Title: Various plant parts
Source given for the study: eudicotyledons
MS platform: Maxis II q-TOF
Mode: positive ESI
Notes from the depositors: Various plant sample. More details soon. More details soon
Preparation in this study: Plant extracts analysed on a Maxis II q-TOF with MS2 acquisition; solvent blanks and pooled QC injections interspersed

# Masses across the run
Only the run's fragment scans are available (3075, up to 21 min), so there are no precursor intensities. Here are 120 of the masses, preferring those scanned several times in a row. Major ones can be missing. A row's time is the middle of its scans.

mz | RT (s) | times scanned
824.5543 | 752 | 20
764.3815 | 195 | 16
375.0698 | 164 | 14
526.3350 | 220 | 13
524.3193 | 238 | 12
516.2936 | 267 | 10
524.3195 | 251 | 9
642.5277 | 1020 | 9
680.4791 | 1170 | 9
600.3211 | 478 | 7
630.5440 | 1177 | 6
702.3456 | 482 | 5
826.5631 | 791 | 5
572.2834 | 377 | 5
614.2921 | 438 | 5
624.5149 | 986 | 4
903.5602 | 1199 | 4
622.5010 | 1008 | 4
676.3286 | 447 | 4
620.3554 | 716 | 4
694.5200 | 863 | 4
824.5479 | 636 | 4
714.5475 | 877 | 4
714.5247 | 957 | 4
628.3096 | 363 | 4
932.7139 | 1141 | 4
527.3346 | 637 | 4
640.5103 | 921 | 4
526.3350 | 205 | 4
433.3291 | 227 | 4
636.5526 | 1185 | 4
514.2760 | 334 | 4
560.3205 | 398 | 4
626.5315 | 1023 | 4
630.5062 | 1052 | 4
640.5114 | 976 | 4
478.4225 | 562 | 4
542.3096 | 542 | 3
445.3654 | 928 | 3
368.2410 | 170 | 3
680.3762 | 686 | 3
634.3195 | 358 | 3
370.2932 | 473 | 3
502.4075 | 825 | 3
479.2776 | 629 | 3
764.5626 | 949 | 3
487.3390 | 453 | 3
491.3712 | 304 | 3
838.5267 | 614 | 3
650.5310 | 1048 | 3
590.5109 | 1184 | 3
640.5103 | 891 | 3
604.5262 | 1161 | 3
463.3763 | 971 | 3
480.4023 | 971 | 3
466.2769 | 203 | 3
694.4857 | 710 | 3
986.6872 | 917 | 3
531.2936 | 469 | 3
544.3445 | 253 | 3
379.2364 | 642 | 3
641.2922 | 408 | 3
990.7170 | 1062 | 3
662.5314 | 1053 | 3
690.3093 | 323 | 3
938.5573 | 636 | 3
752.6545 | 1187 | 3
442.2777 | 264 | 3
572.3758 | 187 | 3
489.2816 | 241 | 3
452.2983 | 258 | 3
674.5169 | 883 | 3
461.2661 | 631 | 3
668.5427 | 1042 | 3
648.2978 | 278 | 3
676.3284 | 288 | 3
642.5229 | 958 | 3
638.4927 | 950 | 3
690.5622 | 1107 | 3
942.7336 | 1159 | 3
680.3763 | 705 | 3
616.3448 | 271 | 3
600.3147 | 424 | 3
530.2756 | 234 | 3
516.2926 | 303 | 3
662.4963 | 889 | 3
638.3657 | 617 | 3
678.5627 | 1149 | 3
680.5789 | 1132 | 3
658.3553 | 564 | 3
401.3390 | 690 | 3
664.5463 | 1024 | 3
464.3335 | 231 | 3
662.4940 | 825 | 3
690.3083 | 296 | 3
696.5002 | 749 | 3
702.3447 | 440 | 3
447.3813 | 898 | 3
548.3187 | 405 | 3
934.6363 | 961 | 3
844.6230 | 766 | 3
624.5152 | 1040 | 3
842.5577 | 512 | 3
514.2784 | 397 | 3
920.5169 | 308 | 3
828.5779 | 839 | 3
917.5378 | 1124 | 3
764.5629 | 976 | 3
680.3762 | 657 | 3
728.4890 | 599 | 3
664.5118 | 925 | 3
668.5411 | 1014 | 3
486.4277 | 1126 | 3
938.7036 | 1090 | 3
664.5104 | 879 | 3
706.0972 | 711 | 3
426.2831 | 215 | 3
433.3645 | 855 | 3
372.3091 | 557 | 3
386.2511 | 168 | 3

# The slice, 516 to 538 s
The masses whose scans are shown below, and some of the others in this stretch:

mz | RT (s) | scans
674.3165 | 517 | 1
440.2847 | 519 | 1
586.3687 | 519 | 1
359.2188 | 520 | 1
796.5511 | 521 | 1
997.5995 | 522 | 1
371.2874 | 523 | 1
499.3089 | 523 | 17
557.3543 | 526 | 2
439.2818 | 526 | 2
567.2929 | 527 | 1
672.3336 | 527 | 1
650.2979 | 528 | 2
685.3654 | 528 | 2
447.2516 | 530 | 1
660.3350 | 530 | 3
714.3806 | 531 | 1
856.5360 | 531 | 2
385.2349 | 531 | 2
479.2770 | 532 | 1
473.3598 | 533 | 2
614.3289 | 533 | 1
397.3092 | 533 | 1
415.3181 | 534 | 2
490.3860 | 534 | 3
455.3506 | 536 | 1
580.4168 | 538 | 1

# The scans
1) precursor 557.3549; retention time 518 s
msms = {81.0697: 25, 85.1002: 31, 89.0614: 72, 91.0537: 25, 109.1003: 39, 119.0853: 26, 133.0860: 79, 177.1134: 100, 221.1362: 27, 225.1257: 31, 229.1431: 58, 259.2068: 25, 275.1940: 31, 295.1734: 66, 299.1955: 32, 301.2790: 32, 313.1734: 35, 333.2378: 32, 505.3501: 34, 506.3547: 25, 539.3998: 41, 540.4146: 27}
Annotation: Tentative composition C32H49N2O6+. This ion alone may not settle the call. Estimated probability 0.59.
Fragment ions: 333.2378 = C16H33N2O5+; 313.1734 = C15H25N2O5+; 299.1955 = C15H27N2O4+; 275.1940 = C13H27N2O4+; 229.1431 = C12H21O4+; 225.1257 = C16H17O+; 119.0853 = C9H11+; 109.1003 = C8H13+; 91.0537 = C7H7+; 85.1002 = C6H13+; 81.0697 = C6H9+

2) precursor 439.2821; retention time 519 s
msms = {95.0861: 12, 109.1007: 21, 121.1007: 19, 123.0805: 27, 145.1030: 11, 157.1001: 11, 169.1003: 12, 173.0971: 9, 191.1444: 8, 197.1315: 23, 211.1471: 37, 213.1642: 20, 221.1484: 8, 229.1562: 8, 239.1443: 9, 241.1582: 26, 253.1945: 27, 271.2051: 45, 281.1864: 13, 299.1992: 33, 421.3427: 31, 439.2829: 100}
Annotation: By mass alone: 169.1003 C13H13+, 157.1001 C12H13+, 123.0805 C8H11O+, 109.1007 C8H13+, 95.0861 C7H11+.

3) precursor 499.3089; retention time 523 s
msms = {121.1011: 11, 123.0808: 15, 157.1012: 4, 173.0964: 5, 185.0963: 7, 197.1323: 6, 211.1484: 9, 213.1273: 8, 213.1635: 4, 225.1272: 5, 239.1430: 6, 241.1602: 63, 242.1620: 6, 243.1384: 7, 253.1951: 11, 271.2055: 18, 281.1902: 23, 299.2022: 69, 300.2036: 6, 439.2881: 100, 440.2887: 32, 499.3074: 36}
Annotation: Precursor loses C2H4O2 to 439.2881. By mass alone: 123.0808 C8H11O+.

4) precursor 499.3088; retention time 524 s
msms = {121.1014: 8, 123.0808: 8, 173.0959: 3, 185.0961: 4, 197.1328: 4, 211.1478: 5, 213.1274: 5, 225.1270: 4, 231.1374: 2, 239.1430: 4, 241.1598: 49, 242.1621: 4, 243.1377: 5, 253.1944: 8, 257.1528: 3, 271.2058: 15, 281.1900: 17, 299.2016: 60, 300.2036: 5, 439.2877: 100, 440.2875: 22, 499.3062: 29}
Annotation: By mass alone: 123.0808 C8H11O+.

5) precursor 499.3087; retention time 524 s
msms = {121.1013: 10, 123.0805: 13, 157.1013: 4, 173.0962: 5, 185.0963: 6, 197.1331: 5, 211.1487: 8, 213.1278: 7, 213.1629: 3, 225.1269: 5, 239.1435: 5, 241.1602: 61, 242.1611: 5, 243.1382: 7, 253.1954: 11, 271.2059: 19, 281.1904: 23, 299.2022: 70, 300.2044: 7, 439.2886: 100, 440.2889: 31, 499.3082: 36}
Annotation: Precursor loses C2H4O2 to 439.2886. By mass alone: 123.0805 C8H11O+.

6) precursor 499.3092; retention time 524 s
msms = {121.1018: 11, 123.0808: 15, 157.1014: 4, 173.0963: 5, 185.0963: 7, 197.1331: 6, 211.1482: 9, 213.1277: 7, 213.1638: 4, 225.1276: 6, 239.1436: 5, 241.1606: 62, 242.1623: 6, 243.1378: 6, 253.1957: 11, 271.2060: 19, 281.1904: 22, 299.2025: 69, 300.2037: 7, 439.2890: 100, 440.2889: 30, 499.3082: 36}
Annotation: Precursor loses C2H4O2 to 439.2890. By mass alone: 123.0808 C8H11O+.

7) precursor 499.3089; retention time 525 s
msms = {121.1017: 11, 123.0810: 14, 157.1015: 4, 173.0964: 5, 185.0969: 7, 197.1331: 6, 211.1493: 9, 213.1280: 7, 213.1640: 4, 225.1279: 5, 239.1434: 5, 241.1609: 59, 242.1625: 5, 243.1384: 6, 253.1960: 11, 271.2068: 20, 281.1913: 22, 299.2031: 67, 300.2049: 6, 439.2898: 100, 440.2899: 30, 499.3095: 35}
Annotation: Precursor loses C2H4O2 to 439.2898. By mass alone: 123.0810 C8H11O+.

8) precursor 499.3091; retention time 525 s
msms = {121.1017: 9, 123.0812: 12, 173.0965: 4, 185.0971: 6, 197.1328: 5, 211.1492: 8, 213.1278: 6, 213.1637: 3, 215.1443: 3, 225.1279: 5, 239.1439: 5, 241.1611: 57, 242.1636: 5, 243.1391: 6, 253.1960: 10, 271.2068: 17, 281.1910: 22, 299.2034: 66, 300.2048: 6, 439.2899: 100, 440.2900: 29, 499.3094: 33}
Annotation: Precursor loses C2H4O2 to 439.2899.

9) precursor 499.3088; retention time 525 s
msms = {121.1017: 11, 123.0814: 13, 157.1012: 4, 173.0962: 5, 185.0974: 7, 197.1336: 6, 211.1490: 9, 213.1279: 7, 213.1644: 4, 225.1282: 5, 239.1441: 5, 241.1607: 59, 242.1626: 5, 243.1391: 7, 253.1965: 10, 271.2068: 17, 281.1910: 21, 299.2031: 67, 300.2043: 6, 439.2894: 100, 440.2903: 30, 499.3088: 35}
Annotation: Precursor loses C2H4O2 to 439.2894.

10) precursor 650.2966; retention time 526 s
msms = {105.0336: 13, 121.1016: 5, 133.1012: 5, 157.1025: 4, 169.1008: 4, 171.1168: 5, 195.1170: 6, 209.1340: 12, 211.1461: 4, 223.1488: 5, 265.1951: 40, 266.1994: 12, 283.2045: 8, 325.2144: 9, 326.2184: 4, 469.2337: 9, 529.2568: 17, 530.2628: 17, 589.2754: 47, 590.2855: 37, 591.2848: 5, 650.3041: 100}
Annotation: By mass alone: 171.1168 C13H15+, 169.1008 C13H13+.

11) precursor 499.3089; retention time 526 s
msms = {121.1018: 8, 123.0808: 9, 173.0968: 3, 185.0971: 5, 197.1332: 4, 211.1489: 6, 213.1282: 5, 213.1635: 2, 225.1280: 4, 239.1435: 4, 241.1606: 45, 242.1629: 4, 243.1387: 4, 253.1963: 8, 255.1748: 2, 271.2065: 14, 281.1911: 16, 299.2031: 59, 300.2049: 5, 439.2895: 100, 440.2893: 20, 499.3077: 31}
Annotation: Precursor loses C2H4O2 to 439.2895. By mass alone: 123.0808 C8H11O+.

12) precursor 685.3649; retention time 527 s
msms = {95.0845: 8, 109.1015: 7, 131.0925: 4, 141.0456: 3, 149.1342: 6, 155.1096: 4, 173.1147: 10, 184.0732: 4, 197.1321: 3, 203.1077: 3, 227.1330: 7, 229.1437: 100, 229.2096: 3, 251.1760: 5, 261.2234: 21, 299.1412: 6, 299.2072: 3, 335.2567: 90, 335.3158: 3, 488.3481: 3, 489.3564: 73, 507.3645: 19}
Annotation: By mass alone: 109.1015 C8H13+, 95.0845 C7H11+.

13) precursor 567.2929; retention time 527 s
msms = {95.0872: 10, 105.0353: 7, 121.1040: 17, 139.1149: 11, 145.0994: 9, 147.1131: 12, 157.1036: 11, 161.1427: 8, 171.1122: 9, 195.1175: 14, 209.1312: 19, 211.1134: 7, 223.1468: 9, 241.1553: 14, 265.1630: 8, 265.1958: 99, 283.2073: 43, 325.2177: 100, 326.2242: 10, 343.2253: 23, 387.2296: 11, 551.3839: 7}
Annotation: Tentative composition C33H43O8+. This scan alone may not settle the call.

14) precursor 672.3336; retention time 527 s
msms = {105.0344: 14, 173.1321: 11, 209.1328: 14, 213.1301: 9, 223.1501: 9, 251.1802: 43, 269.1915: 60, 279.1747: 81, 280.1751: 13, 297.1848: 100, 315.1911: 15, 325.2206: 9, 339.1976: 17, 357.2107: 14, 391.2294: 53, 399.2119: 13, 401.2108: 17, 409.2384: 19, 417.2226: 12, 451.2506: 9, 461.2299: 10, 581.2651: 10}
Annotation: C36H50NO11+; most likely C36H46O11 as [M+NH4]+. No structure assigned. Estimated probability 0.76. Likely class: Prenol lipids.
Fragment ions: 461.2299 = C29H33O5+; 451.2506 = C21H39O10+; 409.2384 = C26H33O4+; 401.2108 = C27H29O3+; 391.2294 = C19H35O8+; 357.2107 = C15H33O9+; 339.1976 = C25H25N+•; 325.2206 = C15H33O7+; 297.1848 = C20H25O2+; 279.1747 = C20H23O+; 251.1802 = C19H23+; 209.1328 = C16H17+; 173.1321 = C13H17+

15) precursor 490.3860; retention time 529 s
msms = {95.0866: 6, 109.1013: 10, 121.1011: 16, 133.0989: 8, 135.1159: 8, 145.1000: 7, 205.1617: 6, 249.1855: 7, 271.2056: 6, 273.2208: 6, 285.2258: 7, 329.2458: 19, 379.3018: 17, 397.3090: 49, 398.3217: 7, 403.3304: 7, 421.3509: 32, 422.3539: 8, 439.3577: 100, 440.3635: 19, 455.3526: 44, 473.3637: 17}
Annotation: Tentative composition C30H52NO4+.

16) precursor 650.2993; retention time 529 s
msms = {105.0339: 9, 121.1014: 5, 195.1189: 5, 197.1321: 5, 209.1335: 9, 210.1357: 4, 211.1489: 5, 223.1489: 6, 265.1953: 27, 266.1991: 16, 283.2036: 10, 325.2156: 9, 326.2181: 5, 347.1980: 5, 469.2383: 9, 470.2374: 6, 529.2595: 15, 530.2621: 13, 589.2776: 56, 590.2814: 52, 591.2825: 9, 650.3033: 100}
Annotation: Precursor loses C2H4O2 to 590.2814, C6H12O6 to 470.2374.

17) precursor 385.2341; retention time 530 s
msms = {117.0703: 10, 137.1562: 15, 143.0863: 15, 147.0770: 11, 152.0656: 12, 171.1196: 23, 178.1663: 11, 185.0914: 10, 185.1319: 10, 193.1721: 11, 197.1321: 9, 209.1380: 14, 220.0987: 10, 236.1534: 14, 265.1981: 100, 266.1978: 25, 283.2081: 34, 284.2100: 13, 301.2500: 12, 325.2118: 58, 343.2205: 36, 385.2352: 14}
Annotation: Tentative composition C24H33O4+. Much of the strong signal is not assigned to this ion.

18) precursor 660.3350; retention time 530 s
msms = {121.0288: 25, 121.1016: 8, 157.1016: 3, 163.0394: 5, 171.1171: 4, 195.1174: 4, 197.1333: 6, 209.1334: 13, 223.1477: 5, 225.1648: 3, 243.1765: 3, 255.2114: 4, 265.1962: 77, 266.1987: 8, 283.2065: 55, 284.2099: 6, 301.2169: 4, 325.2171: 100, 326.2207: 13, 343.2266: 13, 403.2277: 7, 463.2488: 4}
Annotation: C35H50NO11+; most likely C35H46O11 as [M+NH4]+. No structure assigned. Estimated probability 0.98. Likely class: Prenol lipids.
Fragment ions: 403.2277 = C27H31O3+; 343.2266 = C22H31O3+; 325.2171 = C22H29O2+; 283.2065 = C20H27O+; 223.1477 = C17H19+; 171.1171 = C13H15+; 163.0394 = C9H7O3+; 121.0288 = C7H5O2+

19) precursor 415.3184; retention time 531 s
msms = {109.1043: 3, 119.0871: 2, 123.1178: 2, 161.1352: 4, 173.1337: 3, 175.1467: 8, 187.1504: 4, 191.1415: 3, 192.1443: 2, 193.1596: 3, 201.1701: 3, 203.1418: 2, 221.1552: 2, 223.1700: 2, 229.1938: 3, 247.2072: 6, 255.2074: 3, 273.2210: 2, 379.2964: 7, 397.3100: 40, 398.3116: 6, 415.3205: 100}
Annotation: Ion formula C27H43O3+; adduct and structure open. This scan alone may not settle the call. Estimated probability 0.98.
Fragment ions: 415.3205 = precursor; 397.3100 = C27H41O2+ loss of H2O; 379.2964 = C27H39O+ loss of 2 H2O; 273.2210 = C19H29O+; 229.1938 = C17H25+; 223.1700 = C14H23O2+; 203.1418 = C14H19O+; 191.1415 = C13H19O+; 175.1467 = C13H19+

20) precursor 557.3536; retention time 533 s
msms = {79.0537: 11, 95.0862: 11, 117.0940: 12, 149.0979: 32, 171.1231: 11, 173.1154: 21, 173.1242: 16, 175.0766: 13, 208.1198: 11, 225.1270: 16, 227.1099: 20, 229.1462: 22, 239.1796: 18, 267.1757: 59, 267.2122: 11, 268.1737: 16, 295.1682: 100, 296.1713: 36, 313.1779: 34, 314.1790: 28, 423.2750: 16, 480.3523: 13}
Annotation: Tentative composition C32H49N2O6+. This ion alone may not settle the call. Estimated probability 0.89.
Fragment ions: 313.1779 = C20H25O3+; 295.1682 = C20H23O2+; 268.1737 = C11H26NO6+; 239.1796 = C18H23+; 229.1462 = C15H19NO+•; 225.1270 = C16H17O+; 208.1198 = C11H16N2O2+•; 95.0862 = C7H11+; 79.0537 = C6H7+

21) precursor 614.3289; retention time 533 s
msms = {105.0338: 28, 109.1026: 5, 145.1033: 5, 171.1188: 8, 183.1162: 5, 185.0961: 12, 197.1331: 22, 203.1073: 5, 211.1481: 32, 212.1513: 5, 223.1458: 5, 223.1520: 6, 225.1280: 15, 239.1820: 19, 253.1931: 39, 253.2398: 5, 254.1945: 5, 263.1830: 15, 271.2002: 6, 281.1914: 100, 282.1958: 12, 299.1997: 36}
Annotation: C34H48NO9+; most likely C34H44O9 as [M+NH4]+. No structure assigned. Estimated probability 0.97.
Fragment ions: 299.1997 = C20H27O2+; 263.1830 = C13H27O5+; 253.1931 = C19H25+; 225.1280 = C16H17O+; 223.1520 = C10H23O5+; 211.1481 = C16H19+; 203.1073 = C13H15O2+; 197.1331 = C15H17+; 185.0961 = C13H13O+; 183.1162 = C14H15+; 105.0338 = C7H5O+

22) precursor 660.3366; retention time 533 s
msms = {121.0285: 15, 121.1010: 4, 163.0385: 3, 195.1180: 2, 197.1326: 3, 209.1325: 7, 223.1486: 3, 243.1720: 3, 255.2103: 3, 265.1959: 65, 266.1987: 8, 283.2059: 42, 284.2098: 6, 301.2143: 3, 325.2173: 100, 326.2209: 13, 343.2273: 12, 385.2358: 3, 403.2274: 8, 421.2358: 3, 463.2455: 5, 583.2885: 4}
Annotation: C35H50NO11+; most likely C35H46O11 as [M+NH4]+. No structure assigned. Estimated probability 0.98. Likely class: Prenol lipids.
Fragment ions: 463.2455 = C29H35O5+; 403.2274 = C27H31O3+; 343.2273 = C22H31O3+; 325.2173 = C22H29O2+; 283.2059 = C20H27O+; 265.1959 = C20H25+; 209.1325 = C16H17+; 121.0285 = C7H5O2+

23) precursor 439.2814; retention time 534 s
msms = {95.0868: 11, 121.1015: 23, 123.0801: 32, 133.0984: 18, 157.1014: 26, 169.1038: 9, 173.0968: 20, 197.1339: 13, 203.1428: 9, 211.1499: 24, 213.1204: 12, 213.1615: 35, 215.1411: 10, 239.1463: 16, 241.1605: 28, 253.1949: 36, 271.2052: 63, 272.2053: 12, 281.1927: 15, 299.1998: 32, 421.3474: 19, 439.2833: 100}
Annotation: By mass alone: 157.1014 C12H13+.

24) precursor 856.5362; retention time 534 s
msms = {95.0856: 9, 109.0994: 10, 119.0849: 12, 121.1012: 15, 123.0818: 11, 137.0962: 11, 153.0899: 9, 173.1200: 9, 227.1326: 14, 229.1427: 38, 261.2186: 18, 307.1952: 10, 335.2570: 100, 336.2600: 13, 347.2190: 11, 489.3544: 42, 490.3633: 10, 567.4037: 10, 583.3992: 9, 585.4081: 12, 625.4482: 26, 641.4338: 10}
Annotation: By mass alone: 137.0962 C9H13O+, 119.0849 C9H11+, 95.0856 C7H11+.

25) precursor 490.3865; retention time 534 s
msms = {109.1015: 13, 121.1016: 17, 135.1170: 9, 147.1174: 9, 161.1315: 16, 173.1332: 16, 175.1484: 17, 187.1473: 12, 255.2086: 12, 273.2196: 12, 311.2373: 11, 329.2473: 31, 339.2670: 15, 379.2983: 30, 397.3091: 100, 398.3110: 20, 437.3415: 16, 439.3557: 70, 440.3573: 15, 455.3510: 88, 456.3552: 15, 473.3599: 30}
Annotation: Tentative composition C30H52NO4+. Estimated probability 0.75.
Fragment ions: 473.3599 = C30H49O4+ loss of NH3; 455.3510 = C30H47O3+ loss of H2O + NH3; 437.3415 = C30H45O2+ loss of 2 H2O + NH3; 397.3091 = C27H41O2+; 379.2983 = C27H39O+; 329.2473 = C22H33O2+; 273.2196 = C19H29O+; 255.2086 = C19H27+; 187.1473 = C14H19+; 175.1484 = C13H19+; 109.1015 = C8H13+

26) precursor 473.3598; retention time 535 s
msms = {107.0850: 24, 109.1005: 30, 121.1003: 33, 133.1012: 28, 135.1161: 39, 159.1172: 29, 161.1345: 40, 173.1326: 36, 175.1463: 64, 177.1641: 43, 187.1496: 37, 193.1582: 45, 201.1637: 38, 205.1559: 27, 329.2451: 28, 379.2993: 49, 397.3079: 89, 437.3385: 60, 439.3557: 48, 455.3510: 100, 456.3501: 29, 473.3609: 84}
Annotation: Ion formula C30H49O4+; adduct and structure open. Estimated probability 1.00. Likely class: Prenol lipids.
Fragment ions: 473.3609 = precursor; 455.3510 = C30H47O3+ loss of H2O; 437.3385 = C30H45O2+ loss of 2 H2O; 397.3079 = C27H41O2+ loss of C3H8O2; 379.2993 = C27H39O+; 329.2451 = C22H33O2+; 201.1637 = C15H21+; 193.1582 = C13H21O+; 177.1641 = C13H21+; 173.1326 = C13H17+; 109.1005 = C8H13+; 107.0850 = C8H11+

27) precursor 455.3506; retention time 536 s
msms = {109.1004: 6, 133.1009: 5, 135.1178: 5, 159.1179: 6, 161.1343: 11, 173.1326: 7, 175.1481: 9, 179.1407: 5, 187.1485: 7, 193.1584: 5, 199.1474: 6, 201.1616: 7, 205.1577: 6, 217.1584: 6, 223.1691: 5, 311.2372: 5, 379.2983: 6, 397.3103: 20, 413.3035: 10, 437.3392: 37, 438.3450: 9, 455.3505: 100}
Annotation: Ion formula C30H47O3+; adduct and structure open. Estimated probability 1.00.
Fragment ions: 455.3505 = precursor; 437.3392 = C30H45O2+ loss of H2O; 413.3035 = C27H41O3+ loss of C3H6; 397.3103 = C27H41O2+ loss of C3H6O; 379.2983 = C27H39O+ loss of C3H8O2; 311.2372 = C22H31O+; 223.1691 = C14H23O2+; 217.1584 = C15H21O+; 205.1577 = C14H21O+; 199.1474 = C15H19+; 193.1584 = C13H21O+; 187.1485 = C14H19+; 175.1481 = C13H19+; 173.1326 = C13H17+; 109.1004 = C8H13+

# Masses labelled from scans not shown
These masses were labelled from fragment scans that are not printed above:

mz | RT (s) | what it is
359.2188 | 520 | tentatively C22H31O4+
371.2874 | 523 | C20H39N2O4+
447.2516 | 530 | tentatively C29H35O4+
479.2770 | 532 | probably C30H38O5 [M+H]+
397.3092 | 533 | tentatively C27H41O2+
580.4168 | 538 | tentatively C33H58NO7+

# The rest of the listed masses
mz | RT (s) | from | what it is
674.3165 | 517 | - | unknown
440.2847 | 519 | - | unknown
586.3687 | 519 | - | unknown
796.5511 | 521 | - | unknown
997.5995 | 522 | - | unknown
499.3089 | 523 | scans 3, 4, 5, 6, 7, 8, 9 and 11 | unknown
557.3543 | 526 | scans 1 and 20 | tentatively C32H49N2O6+
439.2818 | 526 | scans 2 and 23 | unknown
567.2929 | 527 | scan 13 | tentatively C33H43O8+
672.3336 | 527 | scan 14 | probably C36H46O11 [M+NH4]+
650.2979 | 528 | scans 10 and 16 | unknown
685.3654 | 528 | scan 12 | unknown
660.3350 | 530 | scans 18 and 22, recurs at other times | probably C35H46O11 [M+NH4]+ (perhaps background, or a peak's tail)
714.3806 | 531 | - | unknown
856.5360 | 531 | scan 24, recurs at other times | unknown (perhaps background, or a peak's tail)
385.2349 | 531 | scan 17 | tentatively C24H33O4+ (the spectrum may be mixed)
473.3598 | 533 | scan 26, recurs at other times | C30H49O4+ (perhaps background, or a peak's tail)
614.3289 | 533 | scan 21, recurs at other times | probably C34H44O9 [M+NH4]+ (perhaps background, or a peak's tail)
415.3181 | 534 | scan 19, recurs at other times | probably C27H43O3+ (perhaps background, or a peak's tail)
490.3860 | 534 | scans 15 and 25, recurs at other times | tentatively C30H52NO4+ (perhaps background, or a peak's tail)
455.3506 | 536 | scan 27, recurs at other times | C30H47O3+ (perhaps background, or a peak's tail)